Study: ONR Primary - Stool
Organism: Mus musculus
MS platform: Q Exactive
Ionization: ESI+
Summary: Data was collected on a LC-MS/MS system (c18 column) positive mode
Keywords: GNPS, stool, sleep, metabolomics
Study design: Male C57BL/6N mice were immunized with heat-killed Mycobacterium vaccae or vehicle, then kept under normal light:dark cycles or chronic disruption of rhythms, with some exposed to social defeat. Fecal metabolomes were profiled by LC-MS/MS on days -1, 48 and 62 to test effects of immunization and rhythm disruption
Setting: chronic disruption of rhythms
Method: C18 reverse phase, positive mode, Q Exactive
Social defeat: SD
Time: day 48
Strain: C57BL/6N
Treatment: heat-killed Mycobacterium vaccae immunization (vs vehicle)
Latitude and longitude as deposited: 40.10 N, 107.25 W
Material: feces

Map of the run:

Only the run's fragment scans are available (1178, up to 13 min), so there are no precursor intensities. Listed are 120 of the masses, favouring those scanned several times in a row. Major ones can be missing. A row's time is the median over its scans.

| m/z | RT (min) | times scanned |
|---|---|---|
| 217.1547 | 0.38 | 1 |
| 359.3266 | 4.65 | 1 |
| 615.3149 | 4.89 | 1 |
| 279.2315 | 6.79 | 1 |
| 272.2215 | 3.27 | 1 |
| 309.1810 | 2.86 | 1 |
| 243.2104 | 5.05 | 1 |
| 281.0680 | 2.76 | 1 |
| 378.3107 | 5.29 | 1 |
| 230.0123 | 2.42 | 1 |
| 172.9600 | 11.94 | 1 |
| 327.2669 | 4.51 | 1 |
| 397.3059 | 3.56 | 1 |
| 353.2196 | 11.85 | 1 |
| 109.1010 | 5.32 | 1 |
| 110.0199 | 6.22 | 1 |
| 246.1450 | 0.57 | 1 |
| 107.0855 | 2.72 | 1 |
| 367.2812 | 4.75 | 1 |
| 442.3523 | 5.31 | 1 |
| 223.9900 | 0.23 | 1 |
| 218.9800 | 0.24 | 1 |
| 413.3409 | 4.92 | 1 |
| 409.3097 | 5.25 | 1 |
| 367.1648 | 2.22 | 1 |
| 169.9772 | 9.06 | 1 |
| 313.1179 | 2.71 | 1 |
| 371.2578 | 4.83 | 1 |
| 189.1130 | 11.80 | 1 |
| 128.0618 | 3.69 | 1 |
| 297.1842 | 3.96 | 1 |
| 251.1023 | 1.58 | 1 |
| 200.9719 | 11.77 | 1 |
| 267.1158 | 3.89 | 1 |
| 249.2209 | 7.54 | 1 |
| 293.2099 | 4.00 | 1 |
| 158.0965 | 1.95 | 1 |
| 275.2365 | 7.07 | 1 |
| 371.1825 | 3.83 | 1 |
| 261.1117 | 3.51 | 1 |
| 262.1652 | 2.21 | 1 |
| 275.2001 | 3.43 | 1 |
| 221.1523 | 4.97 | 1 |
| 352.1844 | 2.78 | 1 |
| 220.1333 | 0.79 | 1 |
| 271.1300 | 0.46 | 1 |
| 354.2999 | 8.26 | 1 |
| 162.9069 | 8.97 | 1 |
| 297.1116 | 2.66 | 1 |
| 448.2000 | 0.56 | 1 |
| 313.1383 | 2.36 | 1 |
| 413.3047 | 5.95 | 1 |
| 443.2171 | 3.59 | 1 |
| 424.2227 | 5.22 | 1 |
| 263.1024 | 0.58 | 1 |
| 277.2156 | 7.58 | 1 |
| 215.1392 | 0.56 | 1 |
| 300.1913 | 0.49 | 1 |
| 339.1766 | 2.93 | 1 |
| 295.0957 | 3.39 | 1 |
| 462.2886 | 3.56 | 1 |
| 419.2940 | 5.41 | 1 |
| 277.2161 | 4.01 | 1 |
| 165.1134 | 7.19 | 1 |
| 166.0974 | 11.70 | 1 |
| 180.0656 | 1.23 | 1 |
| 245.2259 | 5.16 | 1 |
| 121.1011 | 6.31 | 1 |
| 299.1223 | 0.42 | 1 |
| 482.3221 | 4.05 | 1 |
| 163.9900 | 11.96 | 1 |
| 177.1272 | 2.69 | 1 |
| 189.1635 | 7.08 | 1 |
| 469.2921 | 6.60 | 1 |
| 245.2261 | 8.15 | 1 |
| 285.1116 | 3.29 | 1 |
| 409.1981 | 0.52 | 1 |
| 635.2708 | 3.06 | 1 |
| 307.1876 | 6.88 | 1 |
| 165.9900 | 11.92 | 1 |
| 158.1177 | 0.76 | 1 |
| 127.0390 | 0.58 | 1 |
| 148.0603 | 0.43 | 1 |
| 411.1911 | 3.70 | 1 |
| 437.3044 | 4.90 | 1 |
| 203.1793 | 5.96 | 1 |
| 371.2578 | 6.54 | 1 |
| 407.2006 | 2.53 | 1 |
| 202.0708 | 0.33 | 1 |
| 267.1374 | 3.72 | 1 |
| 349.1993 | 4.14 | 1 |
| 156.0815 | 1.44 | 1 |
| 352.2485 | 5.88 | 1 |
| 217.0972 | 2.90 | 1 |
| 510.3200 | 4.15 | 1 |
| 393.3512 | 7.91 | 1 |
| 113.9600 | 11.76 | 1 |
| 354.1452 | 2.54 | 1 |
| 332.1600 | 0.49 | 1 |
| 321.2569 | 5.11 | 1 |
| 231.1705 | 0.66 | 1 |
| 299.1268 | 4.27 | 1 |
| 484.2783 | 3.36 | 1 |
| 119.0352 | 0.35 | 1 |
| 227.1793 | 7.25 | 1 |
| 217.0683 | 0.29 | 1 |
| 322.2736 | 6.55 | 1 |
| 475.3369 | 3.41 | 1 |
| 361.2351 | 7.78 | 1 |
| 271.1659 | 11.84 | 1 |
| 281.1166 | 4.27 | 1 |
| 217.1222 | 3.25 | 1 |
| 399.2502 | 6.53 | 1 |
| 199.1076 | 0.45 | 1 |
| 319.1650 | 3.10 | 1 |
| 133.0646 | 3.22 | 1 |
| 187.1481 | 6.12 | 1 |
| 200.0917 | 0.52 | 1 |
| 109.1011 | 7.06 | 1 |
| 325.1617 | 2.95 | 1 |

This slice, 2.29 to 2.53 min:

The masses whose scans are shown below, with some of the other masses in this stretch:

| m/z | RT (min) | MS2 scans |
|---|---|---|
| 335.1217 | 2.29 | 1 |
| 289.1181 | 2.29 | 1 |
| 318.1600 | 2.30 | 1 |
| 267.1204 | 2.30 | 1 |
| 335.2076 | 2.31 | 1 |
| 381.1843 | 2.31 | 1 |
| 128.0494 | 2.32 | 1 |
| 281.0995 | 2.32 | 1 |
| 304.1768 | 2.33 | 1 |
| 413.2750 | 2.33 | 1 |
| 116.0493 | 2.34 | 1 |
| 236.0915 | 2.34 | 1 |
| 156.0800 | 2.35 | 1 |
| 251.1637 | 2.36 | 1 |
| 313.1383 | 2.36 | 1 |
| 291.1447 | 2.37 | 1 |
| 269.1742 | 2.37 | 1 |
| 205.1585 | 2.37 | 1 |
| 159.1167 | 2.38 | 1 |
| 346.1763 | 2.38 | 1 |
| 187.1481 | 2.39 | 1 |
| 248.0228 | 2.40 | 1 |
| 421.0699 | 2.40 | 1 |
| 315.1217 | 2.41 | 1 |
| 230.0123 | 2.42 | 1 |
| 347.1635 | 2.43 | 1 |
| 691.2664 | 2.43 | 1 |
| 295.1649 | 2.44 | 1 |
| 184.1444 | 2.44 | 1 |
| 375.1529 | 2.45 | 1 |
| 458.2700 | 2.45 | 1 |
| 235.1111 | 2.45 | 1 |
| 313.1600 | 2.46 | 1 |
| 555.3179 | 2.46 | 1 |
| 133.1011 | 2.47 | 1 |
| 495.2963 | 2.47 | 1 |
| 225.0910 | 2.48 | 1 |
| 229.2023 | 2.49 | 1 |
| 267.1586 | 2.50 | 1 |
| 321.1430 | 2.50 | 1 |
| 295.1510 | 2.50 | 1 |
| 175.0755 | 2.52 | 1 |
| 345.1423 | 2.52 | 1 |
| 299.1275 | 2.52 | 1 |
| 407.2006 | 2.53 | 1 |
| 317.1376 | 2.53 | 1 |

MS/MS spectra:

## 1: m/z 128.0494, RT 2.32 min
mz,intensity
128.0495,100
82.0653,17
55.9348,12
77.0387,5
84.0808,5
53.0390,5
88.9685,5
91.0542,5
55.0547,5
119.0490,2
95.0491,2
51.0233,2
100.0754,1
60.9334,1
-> Composition C9H6N+; not identified further. This ion alone may not settle the call.

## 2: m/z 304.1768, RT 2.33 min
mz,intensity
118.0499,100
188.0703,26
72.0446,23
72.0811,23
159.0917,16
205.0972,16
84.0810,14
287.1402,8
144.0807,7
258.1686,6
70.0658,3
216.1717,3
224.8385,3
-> Best ion formula, uncertain: C14H26NO6+. Confidence 0.62.
Peak assignments:
  72.0446: C3H6NO+
  72.0811: C4H10N+
  84.0810: C5H10N+
  118.0499: C4H8NO3+
  144.0807: C10H10N+
  188.0703: C11H10NO2+
Ranked candidates for C14H25NO6 [M+H]+:
  23% CC(C)(C)OC(=O)CN(CC(=O)O)CC(=O)OC(C)(C)C
  77% not listed

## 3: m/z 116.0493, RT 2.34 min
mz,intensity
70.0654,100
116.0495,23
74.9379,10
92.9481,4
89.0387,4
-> Best ion formula, uncertain: C8H6N+. May be an in-source fragment. Some main peaks are unassigned, so the spectrum may be mixed.

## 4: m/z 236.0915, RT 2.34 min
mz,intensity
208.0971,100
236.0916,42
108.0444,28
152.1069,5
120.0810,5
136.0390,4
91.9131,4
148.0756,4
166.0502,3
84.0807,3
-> Composition C12H14NO4+; not identified further. Confidence 0.99.
Peak assignments:
  108.0444: C6H6NO+
  120.0810: C8H10N+
  136.0390: C7H6NO2+
  152.1069: C9H14NO+
  208.0971: C11H14NO3+
  236.0916: precursor

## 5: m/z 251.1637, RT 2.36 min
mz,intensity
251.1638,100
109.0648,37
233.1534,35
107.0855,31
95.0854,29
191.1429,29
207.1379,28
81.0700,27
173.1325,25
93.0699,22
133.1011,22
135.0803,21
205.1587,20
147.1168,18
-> Composition C15H23O3+; not identified further. Confidence 1.00.
Peak assignments:
  81.0700: C6H9+
  93.0699: C7H9+
  95.0854: C7H11+
  107.0855: C8H11+
  109.0648: C7H9O+
  133.1011: C10H13+
  135.0803: C9H11O+
  147.1168: C11H15+
  173.1325: C13H17+
  191.1429: C13H19O+
  205.1587: C14H21O+
  207.1379: C13H19O2+
  233.1534: C15H21O2+
  251.1638: precursor

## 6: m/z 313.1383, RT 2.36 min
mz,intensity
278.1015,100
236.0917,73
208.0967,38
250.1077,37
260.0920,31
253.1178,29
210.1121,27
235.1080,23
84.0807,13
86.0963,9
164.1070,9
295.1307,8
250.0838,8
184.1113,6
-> Best ion formula, uncertain: C14H21N2O6+. Confidence 0.76.
Peak assignments:
  84.0807: C5H10N+
  86.0963: C5H12N+
  164.1070: C10H14NO+
  184.1113: C13H14N+
  208.0967: C11H14NO3+
  210.1121: C11H16NO3+
  235.1080: C12H15N2O3+
  236.0917: C12H14NO4+
  250.1077: C13H16NO4+
  253.1178: C12H17N2O4+
  260.0920: C14H14NO4+
  278.1015: C14H16NO5+

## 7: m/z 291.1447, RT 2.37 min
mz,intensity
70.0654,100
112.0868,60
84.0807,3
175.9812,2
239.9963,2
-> Best ion formula, uncertain: C14H19N4O3+. A better scan would help confirm this. Confidence 0.70.
Peak assignments:
  70.0654: C4H8N+
  112.0868: C5H10N3+

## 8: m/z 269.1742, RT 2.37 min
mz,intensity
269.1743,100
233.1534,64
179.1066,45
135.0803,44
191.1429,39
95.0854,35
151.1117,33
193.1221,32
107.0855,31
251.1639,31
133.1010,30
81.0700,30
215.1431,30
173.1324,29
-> C15H25O4+; most likely C15H24O4 as [M+H]+. No structure assigned. Confidence 0.89.
Peak assignments:
  81.0700: C6H9+
  95.0854: C7H11+
  107.0855: C8H11+
  133.1010: C10H13+
  135.0803: C9H11O+
  151.1117: C10H15O+
  173.1324: C13H17+
  179.1066: C11H15O2+
  191.1429: C13H19O+
  193.1221: C12H17O2+
  215.1431: C15H19O+
  233.1534: C15H21O2+
  251.1639: C15H23O3+
  269.1743: precursor
Ranked candidates for C15H24O4 [M+H]+:
  10% Deoxydihydro-artemisinin, CC1CCC2C(C)C(O)OC3OC4(C)CCC1C32O4
  3% CC1CCC2C(C)COC3OC4(C)CCC1C32OO4
  87% not listed

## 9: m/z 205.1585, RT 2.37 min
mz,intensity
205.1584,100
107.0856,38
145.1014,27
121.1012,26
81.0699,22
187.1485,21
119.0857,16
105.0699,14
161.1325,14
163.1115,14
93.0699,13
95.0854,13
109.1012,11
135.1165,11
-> Composition C14H21O+; not identified further. Confidence 1.00.
Peak assignments:
  81.0699: C6H9+
  93.0699: C7H9+
  95.0854: C7H11+
  105.0699: C8H9+
  107.0856: C8H11+
  109.1012: C8H13+
  119.0857: C9H11+
  121.1012: C9H13+
  135.1165: C10H15+
  145.1014: C11H13+
  161.1325: C12H17+
  163.1115: C11H15O+
  187.1485: C14H19+
  205.1584: precursor

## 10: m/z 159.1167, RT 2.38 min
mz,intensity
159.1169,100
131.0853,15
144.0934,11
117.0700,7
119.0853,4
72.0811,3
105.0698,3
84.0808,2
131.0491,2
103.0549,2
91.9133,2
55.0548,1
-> Level 4: C12H15+.
Peak assignments:
  55.0548: C4H7+
  103.0549: C8H7+
  105.0698: C8H9+
  117.0700: C9H9+
  119.0853: C9H11+
  131.0853: C10H11+
  144.0934: C11H12+•
  159.1169: precursor

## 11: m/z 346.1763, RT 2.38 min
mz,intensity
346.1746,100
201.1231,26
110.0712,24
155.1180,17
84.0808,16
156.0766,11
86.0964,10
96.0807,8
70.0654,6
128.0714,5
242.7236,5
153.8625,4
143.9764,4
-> Best ion formula, uncertain: C18H24N3O4+. This ion alone may not settle the call. Confidence 0.64.
Peak assignments:
  70.0654: C4H8N+
  84.0808: C5H10N+
  86.0964: C5H12N+
  96.0807: C6H10N+
  110.0712: C5H8N3+
  128.0714: C6H10NO2+
  155.1180: C8H15N2O+
  156.0766: C6H10N3O2+
  201.1231: C9H17N2O3+
  346.1746: precursor

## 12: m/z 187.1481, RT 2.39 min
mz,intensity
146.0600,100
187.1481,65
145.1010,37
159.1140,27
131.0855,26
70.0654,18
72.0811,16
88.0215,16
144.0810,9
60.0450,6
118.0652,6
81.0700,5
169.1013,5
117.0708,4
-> Precursor loses C3H6 to 145.1010, C4H8 to 131.0855. Low-mass fragments fit 145.1010 C11H13+, 131.0855 C10H11+.

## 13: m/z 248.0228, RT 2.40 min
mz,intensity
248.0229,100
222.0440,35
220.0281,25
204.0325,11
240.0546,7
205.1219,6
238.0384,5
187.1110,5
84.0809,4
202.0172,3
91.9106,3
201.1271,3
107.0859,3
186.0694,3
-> Likely calcium adduct ion: CaC10H10NO4+. Confidence 0.82.

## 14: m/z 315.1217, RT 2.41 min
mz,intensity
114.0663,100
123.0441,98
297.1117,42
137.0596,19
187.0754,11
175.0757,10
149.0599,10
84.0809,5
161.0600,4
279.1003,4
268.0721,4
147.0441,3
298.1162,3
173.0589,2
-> Best ion formula, uncertain: C18H19O5+. This ion alone may not settle the call. Confidence 0.75.
Peak assignments:
  123.0441: C7H7O2+
  137.0596: C8H9O2+
  149.0599: C9H9O2+
  161.0600: C10H9O2+
  175.0757: C11H11O2+
  187.0754: C12H11O2+
  279.1003: C18H15O3+
  297.1117: C18H17O4+

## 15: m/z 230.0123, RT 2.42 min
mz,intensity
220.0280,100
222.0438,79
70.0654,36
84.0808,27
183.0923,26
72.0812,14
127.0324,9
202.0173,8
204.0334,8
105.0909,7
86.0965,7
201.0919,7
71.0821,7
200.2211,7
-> Unknown.

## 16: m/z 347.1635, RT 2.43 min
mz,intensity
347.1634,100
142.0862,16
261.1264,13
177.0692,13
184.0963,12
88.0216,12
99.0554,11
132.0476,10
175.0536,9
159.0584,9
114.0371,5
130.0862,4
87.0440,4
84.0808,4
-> Formula candidates: C15H27N2O5S+ 0.53. The first would be C15H26N2O5S as [M+H]+. Under C15H27N2O5S+: peaks explained: 261.1264 C11H21N2O3S+, 184.0963 C9H14NO3+, 159.0584 C6H11N2OS+, 142.0862 C7H12NO2+, 132.0476 C5H10NOS+, 130.0862 C6H12NO2+, 114.0371 C5H8NS+, 99.0554 C4H7N2O+, 88.0216 C3H6NS+, 87.0440 C4H7O2+, 84.0808 C5H10N+.

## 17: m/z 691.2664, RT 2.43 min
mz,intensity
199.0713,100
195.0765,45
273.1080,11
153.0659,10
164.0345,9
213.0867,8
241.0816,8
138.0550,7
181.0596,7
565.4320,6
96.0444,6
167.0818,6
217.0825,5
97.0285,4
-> Low-mass fragments fit 167.0818 C8H11N2O2+, 153.0659 C7H9N2O2+, 138.0550 C7H8NO2+, 96.0444 C5H6NO+. Formula candidates: C28H43N4O16+ 0.24.

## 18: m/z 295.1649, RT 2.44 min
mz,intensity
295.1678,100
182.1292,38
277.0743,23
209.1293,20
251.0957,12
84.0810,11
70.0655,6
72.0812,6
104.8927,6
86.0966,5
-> Low-mass fragments fit 86.0966 C5H12N+, 84.0810 C5H10N+, 72.0812 C4H10N+, 70.0655 C4H8N+. Commonly read as 84.0810 (lysine or pipecolate immonium), 70.0655 (proline immonium), though other structures fit.

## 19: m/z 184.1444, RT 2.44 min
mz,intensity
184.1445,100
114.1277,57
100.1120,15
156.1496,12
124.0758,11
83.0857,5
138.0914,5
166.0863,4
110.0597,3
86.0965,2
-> C9H18N3O+; most likely C9H17N3O as [M+H]+. No structure assigned. Confidence 0.89. Likely class: Carboxylic acids and derivatives.
Peak assignments:
  83.0857: C6H11+
  100.1120: C6H14N+
  110.0597: C6H8NO+
  114.1277: C7H16N+
  124.0758: C7H10NO+
  138.0914: C8H12NO+
  156.1496: C8H18N3+
  184.1445: precursor
Ranked candidates for C9H17N3O [M+H]+:
  16% CCCCCC1C(=O)N=C(N)N1C (in silico)
  84% not listed

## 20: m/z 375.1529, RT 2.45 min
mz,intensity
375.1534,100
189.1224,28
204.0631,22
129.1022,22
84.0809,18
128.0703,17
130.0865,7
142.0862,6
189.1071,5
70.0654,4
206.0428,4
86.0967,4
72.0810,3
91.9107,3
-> Best ion formula, uncertain: C17H24N2NaO6+. A better scan would help confirm this. Confidence 0.74.
Peak assignments:
  70.0654: C4H8N+
  72.0810: C4H10N+
  84.0809: C5H10N+
  86.0967: C5H12N+
  128.0703: C6H10NO2+
  129.1022: C6H13N2O+
  130.0865: C6H12NO2+
  142.0862: C7H12NO2+
  189.1224: C8H17N2O3+
  204.0631: C9H11NNaO3+
  206.0428: C8H9NNaO4+
  375.1534: precursor

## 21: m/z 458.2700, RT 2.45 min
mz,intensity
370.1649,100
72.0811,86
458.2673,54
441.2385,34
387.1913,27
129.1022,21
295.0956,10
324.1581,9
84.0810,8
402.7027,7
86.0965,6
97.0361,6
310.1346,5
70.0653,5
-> Low-mass fragments fit 129.1022 C6H13N2O+, 86.0965 C5H12N+, 84.0810 C5H10N+, 72.0811 C4H10N+.

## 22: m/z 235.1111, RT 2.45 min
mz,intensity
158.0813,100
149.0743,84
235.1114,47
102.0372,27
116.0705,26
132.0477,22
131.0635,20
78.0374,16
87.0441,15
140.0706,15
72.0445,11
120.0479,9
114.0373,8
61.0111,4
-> C9H19N2O3S+; most likely C9H18N2O3S as [M+H]+. No structure assigned. Confidence 0.95.
Peak assignments:
  72.0445: C3H6NO+
  78.0374: C2H8NS+
  87.0441: C4H7O2+
  102.0372: C4H8NS+
  114.0373: C5H8NS+
  116.0705: C5H10NO2+
  120.0479: C4H10NOS+
  131.0635: C5H11N2S+
  132.0477: C5H10NOS+
  140.0706: C7H10NO2+
  149.0743: C5H13N2OS+
  158.0813: C7H12NO3+
  235.1114: precursor
Ranked candidates for C9H18N2O3S [M+H]+:
  13% CC(O)CC(=O)NCCC(=O)NCCS (in silico)
  87% not listed

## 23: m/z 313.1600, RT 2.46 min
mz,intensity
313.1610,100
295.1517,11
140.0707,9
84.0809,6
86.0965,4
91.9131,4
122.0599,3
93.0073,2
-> Low-mass fragments fit 140.0707 C7H10NO2+, 86.0965 C5H12N+, 84.0809 C5H10N+. Commonly read as 86.0965 (leucine or isoleucine immonium), 84.0809 (lysine or pipecolate immonium), though other structures fit.

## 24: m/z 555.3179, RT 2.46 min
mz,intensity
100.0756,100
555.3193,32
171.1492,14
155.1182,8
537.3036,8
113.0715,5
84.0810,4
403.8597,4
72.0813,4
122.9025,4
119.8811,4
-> C30H43N4O6+; most likely C30H42N4O6 as [M+H]+. No structure assigned. A better scan would help confirm this. Confidence 0.83.
Peak assignments:
  72.0813: C4H10N+
  84.0810: C5H10N+
  100.0756: C5H10NO+
  113.0715: C5H9N2O+
  155.1182: C8H15N2O+
  171.1492: C9H19N2O+
  555.3193: precursor

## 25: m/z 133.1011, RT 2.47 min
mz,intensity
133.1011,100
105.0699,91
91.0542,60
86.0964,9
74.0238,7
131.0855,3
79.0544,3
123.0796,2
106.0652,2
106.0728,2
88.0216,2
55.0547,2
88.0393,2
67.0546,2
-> Composition C10H13+; not identified further. Confidence 1.00.
Peak assignments:
  91.0542: C7H7+
  105.0699: C8H9+
  133.1011: precursor

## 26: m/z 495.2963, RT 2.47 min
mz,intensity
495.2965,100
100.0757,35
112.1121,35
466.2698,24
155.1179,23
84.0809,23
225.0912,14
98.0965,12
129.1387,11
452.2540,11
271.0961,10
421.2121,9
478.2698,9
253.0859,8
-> C28H39N4O4+; most likely C28H38N4O4 as [M+H]+. No structure assigned. Confidence 0.99. Likely class: Macrolactams.
Peak assignments:
  84.0809: C5H10N+
  98.0965: C6H12N+
  100.0757: C5H10NO+
  112.1121: C7H14N+
  129.1387: C7H17N2+
  155.1179: C8H15N2O+
  225.0912: C15H13O2+
  253.0859: C16H13O3+
  271.0961: C16H15O4+
  421.2121: C25H29N2O4+
  452.2540: C26H34N3O4+
  466.2698: C27H36N3O4+
  478.2698: C28H36N3O4+
  495.2965: precursor
Ranked candidates for C28H38N4O4 [M+H]+:
  18% O=C1CC2NCCCNCCCCN(CCCN1)C(=O)CCc1ccc(O)c(c1)Oc1ccc2cc1 (in silico)
  82% not listed

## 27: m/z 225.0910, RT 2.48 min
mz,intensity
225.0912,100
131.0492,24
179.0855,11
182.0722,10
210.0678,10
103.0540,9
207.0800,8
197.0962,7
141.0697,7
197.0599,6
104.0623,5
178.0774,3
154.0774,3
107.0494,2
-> Composition C15H13O2+; not identified further. Confidence 1.00.
Peak assignments:
  103.0540: C8H7+
  104.0623: C8H8+•
  107.0494: C7H7O+
  131.0492: C9H7O+
  141.0697: C11H9+
  154.0774: C12H10+•
  178.0774: C14H10+•
  179.0855: C14H11+
  182.0722: C13H10O+•
  197.0599: C13H9O2+
  197.0962: C14H13O+
  207.0800: C15H11O+
  210.0678: C14H10O2+•
  225.0912: precursor

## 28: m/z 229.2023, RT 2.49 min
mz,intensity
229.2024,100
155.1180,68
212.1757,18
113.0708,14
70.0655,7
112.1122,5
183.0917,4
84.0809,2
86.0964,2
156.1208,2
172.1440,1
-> C11H25N4O+; most likely C11H24N4O as [M+H]+. No structure assigned. Confidence 0.92.
Peak assignments:
  70.0655: C4H8N+
  112.1122: C7H14N+
  113.0708: C5H9N2O+
  155.1180: C8H15N2O+
  212.1757: C11H22N3O+
  229.2024: precursor
Ranked candidates for C11H24N4O [M+H]+:
  15% NCCCNCCCCN1CCCNC1=O (in silico)
  3% N-(3-aminopropyl)-N'-(3-isocyanatopropyl)butane-1,4-diamine, NCCCNCCCCNCCCN=C=O
  82% not listed

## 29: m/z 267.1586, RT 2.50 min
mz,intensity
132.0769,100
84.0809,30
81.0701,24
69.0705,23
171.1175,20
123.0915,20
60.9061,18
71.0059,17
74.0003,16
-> Comes out with scan 28, and the two masses fit one molecule, C11H24N4O, as [M+H]+ there and [M+K]+ here. Going by this scan only: Low-mass fragments fit 123.0915 C7H11N2+, 84.0809 C5H10N+, 81.0701 C6H9+, 69.0705 C5H9+. Commonly read as 84.0809 (lysine or pipecolate immonium), though other structures fit.

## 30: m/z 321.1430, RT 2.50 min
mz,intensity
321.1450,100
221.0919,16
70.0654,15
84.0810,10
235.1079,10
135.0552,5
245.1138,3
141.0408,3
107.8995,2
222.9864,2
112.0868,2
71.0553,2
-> Low-mass fragments fit 112.0868 C5H10N3+, 84.0810 C5H10N+, 70.0654 C4H8N+. Commonly read as 84.0810 (lysine or pipecolate immonium), 70.0654 (proline immonium), though other structures fit. Formula candidates: C16H21N2O5+ 0.15.

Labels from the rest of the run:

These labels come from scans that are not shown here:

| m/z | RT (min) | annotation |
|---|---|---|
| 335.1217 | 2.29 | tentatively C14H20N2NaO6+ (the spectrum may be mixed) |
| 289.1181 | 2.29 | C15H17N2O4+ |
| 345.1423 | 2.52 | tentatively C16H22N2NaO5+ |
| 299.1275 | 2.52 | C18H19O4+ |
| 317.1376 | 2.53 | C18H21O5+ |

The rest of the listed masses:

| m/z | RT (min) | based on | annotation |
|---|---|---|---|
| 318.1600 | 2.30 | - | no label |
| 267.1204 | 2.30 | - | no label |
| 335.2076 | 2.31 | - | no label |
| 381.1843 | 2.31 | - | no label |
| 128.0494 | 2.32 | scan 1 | probably C9H6N+ |
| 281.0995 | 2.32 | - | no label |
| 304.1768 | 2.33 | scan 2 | tentatively C14H26NO6+ |
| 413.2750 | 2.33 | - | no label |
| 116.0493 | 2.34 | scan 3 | tentatively C8H6N+ (the spectrum may be mixed) |
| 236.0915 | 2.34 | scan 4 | C12H14NO4+ |
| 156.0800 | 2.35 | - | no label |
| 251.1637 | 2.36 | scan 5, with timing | probably [M+H-H2O]+ of the molecule that gives 269.1742 (C15H24O4) |
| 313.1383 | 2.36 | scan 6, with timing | tentatively C14H21N2O6+, though it may just be [M+2Na-H]+ of the molecule that gives 269.1742 (C15H24O4) |
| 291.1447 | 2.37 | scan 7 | tentatively C14H19N4O3+ |
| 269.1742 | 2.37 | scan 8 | probably C15H24O4 [M+H]+ |
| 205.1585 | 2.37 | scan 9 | C14H21O+ |
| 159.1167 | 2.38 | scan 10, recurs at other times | C12H15+ (perhaps background, or a peak's tail) |
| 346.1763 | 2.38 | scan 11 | tentatively C18H24N3O4+ |
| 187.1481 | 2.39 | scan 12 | no label |
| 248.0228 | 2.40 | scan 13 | probably a calcium adduct ion |
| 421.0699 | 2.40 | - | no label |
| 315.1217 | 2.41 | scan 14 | tentatively C18H19O5+ |
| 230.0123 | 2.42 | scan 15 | no label |
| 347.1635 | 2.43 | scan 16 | no label |
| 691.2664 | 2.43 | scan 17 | no label |
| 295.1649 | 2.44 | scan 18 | no label |
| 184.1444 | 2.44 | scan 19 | probably C9H17N3O [M+H]+ |
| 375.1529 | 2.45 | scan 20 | tentatively C17H24N2NaO6+ |
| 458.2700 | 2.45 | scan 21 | no label |
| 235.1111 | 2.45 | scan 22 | probably C9H18N2O3S [M+H]+ |
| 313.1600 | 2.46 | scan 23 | no label |
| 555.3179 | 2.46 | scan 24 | probably C30H42N4O6 [M+H]+ |
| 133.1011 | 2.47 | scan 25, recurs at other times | C10H13+ (perhaps background, or a peak's tail) |
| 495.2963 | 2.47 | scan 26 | probably C28H38N4O4 [M+H]+ |
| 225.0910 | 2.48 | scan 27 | C15H13O2+ |
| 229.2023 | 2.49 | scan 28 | probably C11H24N4O [M+H]+ |
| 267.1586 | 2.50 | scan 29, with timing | probably [M+K]+ of the molecule that gives 229.2023 (C11H24N4O) |
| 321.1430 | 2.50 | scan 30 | no label |
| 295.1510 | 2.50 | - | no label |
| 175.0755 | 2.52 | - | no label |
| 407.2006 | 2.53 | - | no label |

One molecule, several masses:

- At 2.37 min, 2 masses probably come from one molecule, C15H24O4: 269.1742 [M+H]+ and 251.1637 [M+H-H2O]+.
- At 2.49 min, 2 masses probably come from one molecule, C11H24N4O: 229.2023 [M+H]+ and 267.1586 [M+K]+.